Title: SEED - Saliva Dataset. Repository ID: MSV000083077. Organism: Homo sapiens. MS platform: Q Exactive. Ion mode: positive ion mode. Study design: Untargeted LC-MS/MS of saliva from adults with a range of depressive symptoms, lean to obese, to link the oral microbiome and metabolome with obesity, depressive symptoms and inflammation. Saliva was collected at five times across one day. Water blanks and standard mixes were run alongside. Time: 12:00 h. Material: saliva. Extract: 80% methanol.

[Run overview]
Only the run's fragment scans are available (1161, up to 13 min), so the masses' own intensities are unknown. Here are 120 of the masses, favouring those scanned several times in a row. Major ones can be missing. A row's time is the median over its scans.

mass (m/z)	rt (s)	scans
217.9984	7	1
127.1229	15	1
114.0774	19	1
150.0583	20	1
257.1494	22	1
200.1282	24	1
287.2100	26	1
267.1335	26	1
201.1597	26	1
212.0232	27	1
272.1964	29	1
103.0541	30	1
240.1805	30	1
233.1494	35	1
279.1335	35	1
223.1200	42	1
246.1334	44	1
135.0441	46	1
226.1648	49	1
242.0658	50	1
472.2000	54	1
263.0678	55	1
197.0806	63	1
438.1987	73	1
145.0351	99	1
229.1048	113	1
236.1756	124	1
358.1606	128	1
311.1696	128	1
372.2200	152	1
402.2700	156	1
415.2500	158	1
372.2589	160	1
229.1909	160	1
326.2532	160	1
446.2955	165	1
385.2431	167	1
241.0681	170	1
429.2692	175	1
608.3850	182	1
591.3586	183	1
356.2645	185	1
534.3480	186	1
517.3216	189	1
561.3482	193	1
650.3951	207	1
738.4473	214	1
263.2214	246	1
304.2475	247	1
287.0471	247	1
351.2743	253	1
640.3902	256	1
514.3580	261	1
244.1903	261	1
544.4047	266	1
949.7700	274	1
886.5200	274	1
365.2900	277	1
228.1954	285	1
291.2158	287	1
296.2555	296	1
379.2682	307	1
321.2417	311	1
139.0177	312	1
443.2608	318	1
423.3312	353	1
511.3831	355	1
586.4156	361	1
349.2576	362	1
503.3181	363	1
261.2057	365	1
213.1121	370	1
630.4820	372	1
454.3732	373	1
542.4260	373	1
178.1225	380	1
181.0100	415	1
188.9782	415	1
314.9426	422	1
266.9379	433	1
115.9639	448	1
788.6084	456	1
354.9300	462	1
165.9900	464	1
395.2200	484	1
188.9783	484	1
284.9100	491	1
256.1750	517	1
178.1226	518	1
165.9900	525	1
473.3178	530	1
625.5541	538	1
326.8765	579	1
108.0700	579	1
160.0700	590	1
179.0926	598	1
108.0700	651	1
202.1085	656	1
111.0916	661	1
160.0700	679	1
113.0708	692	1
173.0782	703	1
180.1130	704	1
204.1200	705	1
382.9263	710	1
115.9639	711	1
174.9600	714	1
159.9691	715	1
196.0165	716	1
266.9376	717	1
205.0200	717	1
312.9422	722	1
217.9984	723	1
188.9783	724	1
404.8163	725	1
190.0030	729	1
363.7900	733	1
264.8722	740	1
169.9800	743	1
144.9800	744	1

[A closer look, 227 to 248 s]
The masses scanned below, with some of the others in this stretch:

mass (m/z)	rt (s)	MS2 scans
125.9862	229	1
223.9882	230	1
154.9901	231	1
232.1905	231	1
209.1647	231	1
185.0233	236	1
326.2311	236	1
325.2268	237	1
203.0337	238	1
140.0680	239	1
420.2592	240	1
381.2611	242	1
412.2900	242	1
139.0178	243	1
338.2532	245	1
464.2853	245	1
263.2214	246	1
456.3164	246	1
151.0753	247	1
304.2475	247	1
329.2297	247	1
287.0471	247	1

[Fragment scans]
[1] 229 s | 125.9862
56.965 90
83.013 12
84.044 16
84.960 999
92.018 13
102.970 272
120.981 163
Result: Probably not a sample metabolite as such: calcium adduct ion, CaC3H4NO2+.

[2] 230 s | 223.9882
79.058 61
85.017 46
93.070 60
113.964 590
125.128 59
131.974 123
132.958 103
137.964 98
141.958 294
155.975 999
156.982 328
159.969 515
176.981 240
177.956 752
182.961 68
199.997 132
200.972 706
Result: Reads as inorganic or metal-containing ion.

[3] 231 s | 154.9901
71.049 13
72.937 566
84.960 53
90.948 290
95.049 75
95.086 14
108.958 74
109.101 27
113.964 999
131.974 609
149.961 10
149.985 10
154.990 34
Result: Reads as inorganic or metal-containing ion.

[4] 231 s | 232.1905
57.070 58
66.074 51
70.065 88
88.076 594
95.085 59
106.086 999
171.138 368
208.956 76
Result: Likely N,N-bis(2-hydroxyethyl)octanamide, CCCCCCCC(=O)N(CCO)CCO (C12H25NO3, [M+H]+).
Peak formulas, by exact mass: m/z 57.070 C4H9+ (piece *CCCC); m/z 70.065 C4H8N+; m/z 88.076 C4H10NO+; m/z 95.085 C7H11+; m/z 106.086 C4H12NO2+ (piece *N(CCO)CCO); m/z 171.138 C10H19O2+ (loss of C2H7NO)
Possible structures for C12H25NO3 [M+H]+ (probability): N,N-bis(2-hydroxyethyl)octanamide, CCCCCCCC(=O)N(CCO)CCO, p=77%; something else, p=23%

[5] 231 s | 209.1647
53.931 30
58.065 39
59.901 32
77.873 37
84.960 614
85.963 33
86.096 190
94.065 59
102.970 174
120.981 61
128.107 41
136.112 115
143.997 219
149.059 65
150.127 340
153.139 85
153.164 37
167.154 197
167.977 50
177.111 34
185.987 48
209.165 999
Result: Ion formula probably C12H21N2O+. This spectrum alone may not be enough to confirm it.

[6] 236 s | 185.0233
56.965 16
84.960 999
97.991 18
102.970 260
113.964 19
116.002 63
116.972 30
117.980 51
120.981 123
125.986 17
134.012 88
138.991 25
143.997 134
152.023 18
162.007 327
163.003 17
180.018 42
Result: Probably not a sample metabolite as such: calcium adduct ion, CaC5H9N2O3+.

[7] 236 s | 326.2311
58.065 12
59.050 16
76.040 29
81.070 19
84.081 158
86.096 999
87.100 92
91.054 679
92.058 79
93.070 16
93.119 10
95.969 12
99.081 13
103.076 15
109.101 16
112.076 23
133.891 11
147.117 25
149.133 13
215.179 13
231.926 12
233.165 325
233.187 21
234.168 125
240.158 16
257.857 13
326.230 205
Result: Low-mass fragments fit 91.054 C7H7+, 86.096 C5H12N+, 84.081 C5H10N+. Possible markers: 91.054 (benzyl or tropylium), 86.096 (leucine or isoleucine immonium), 84.081 (lysine or pipecolate immonium). Formula: undetermined. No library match.

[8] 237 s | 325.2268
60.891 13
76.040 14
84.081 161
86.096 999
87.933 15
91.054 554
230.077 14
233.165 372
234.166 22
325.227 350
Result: C21H29N2O, seen as [M]+; assigned to Denatonium, CC[N+](CC)(CC(=O)Nc1c(C)cccc1C)Cc1ccccc1.
Peak formulas, by exact mass: m/z 84.081 C5H10N+; m/z 86.096 C5H12N+; m/z 91.054 C7H7+ benzyl/tropylium; m/z 233.165 C14H21N2O+ (loss of C7H8); m/z 325.227 C21H29N2O+ (precursor)
Possible structures for C21H29N2O [M]+ (probability): Denatonium, CC[N+](CC)(CC(=O)Nc1c(C)cccc1C)Cc1ccccc1, p=90%; something else, p=10%

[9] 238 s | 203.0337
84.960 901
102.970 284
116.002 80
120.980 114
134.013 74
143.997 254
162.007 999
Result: Probably not a sample metabolite as such: calcium adduct ion, CaC5H11N2O4+.

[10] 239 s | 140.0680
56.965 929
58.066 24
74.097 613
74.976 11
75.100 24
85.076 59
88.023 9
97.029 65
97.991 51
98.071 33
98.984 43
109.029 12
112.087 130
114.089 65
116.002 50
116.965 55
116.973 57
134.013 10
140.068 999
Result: Formula: undetermined. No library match.

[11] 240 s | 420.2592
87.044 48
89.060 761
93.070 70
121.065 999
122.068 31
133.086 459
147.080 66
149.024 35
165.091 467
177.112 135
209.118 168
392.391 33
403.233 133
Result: Likely OCCOCCOCCOCCOCCOCCOCCOc1ccccc1 (C20H34O8, [M+NH4]+).
Peak formulas, by exact mass: m/z 87.044 C4H7O2+; m/z 89.060 C4H9O2+ (piece *CCOCCO); m/z 93.070 C7H9+; m/z 121.065 C8H9O+ (piece *CCOc1ccccc1); m/z 133.086 C6H13O3+ (piece *CCOCCOCCO); m/z 147.080 C10H11O+; m/z 165.091 C10H13O2+ (piece *CCOCCOc1ccccc1); m/z 177.112 C8H17O4+ (piece *CCOCCOCCOCCO); m/z 209.118 C12H17O3+ (piece *CCOCCOCCOc1ccccc1); m/z 403.233 C20H35O8+ (loss of NH3)
Possible structures for C20H34O8 [M+NH4]+ (probability): OCCOCCOCCOCCOCCOCCOCCOc1ccccc1, p=78%; something else, p=22%

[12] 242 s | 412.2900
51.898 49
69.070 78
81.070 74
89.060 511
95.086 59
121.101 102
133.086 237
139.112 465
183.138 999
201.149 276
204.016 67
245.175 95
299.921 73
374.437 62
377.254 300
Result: Ion C19H42NO8+, likely [M+NH4]+ of C19H38O8; structure open.
Peak formulas, by exact mass: m/z 69.070 C5H9+; m/z 81.070 C6H9+; m/z 89.060 C4H9O2+; m/z 95.086 C7H11+; m/z 121.101 C9H13+; m/z 133.086 C6H13O3+; m/z 139.112 C9H15O+; m/z 183.138 C11H19O2+; m/z 201.149 C11H21O3+; m/z 377.254 C19H37O7+ (loss of H2O + NH3)

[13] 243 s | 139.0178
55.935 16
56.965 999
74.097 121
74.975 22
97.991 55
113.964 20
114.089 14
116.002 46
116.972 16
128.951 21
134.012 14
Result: Reads as inorganic or metal-containing ion.

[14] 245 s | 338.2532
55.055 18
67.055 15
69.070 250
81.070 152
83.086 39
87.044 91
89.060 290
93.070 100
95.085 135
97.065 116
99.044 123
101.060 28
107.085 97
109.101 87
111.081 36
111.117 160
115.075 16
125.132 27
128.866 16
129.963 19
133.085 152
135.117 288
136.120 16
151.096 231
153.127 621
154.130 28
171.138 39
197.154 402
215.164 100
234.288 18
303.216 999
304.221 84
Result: Ion C16H36NO6+, likely [M+NH4]+ of C16H32O6; structure open.
Peak formulas, by exact mass: m/z 69.070 C5H9+; m/z 81.070 C6H9+; m/z 87.044 C4H7O2+; m/z 89.060 C4H9O2+; m/z 93.070 C7H9+; m/z 95.085 C7H11+; m/z 97.065 C6H9O+; m/z 99.044 C5H7O2+; m/z 107.085 C8H11+; m/z 109.101 C8H13+; m/z 111.117 C8H15+; m/z 133.085 C6H13O3+; m/z 135.117 C10H15+; m/z 151.096 C6H15O4+; m/z 153.127 C10H17O+; m/z 303.216 C16H31O5+ (loss of H2O + NH3)

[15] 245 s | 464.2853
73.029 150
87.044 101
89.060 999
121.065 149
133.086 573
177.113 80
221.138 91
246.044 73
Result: Tentatively OCCOCCOCCOCCOCCOCCOCCOCCOc1ccccc1 (C22H38O9, [M+NH4]+). This scan alone may not settle the call.
Peak formulas, by exact mass: m/z 73.029 C3H5O2+; m/z 87.044 C4H7O2+; m/z 89.060 C4H9O2+; m/z 121.065 C8H9O+; m/z 133.086 C6H13O3+; m/z 177.113 C8H17O4+; m/z 221.138 C10H21O5+
Possible structures for C22H38O9 [M+NH4]+ (probability): OCCOCCOCCOCCOCCOCCOCCOCCOc1ccccc1, p=55%; something else, p=45%

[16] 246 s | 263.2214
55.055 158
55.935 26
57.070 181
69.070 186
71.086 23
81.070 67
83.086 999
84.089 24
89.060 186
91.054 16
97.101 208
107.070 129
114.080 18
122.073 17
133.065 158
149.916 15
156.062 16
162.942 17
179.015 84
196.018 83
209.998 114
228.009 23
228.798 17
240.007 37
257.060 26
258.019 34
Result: Ion C14H31O4+, likely [M+H]+ of C14H30O4; structure open.
Peak formulas, by exact mass: m/z 55.055 C4H7+; m/z 57.070 C4H9+; m/z 69.070 C5H9+; m/z 81.070 C6H9+; m/z 83.086 C6H11+; m/z 97.101 C7H13+; m/z 107.070 C4H11O3+
Possible structures for C14H30O4 [M+H]+ (probability): 1-[2-(2-hydroxyethoxy)ethoxy]decan-2-ol, CCCCCCCCC(O)COCCOCCO, p=8%; OCCCCCCCCCCOCCOCCO (in silico), p=7%; something else, p=85%

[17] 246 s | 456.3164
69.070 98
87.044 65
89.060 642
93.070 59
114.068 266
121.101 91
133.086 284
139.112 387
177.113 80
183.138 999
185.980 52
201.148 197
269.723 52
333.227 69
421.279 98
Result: Ion C21H46NO9+, likely [M+NH4]+ of C21H42O9; structure open.
Peak formulas, by exact mass: m/z 69.070 C5H9+; m/z 87.044 C4H7O2+; m/z 89.060 C4H9O2+; m/z 93.070 C7H9+; m/z 121.101 C9H13+; m/z 133.086 C6H13O3+; m/z 139.112 C9H15O+; m/z 177.113 C8H17O4+; m/z 183.138 C11H19O2+; m/z 201.148 C11H21O3+; m/z 421.279 C21H41O8+ (loss of H2O + NH3)

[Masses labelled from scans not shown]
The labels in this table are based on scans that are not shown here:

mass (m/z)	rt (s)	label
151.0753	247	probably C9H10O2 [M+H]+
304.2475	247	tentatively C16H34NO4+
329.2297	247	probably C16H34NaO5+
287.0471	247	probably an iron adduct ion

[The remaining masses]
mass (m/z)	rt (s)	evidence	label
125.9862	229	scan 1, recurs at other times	probably a calcium adduct ion (perhaps background, or a peak's tail)
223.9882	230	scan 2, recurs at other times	probably an inorganic or metal-containing ion (perhaps background, or a peak's tail)
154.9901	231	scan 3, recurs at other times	probably an inorganic or metal-containing ion (perhaps background, or a peak's tail)
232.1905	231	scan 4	likely N,N-bis(2-hydroxyethyl)octanamide, C12H25NO3 [M+H]+, usually a lab contaminant
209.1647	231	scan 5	tentatively C12H21N2O+
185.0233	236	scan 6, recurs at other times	probably a calcium adduct ion (perhaps background, or a peak's tail)
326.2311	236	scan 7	unassigned
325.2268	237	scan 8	Denatonium, C21H29N2O [M]+, usually a lab contaminant
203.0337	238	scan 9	probably a calcium adduct ion
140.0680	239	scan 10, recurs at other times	unassigned (perhaps background, or a peak's tail)
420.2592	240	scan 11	likely OCCOCCOCCOCCOCCOCCOCCOc1ccccc1, C20H34O8 [M+NH4]+, usually a lab contaminant
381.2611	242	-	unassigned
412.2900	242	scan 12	probably C19H38O8 [M+NH4]+
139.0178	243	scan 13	probably an inorganic or metal-containing ion
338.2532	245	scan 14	probably C16H32O6 [M+NH4]+, in a PEG-type series, so probably a contaminant
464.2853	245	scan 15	tentatively OCCOCCOCCOCCOCCOCCOCCOCCOc1ccccc1, C22H38O9 [M+NH4]+, usually a lab contaminant
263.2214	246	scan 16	probably C14H30O4 [M+H]+, in a PEG-type series, so probably a contaminant
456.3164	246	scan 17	probably C21H42O9 [M+NH4]+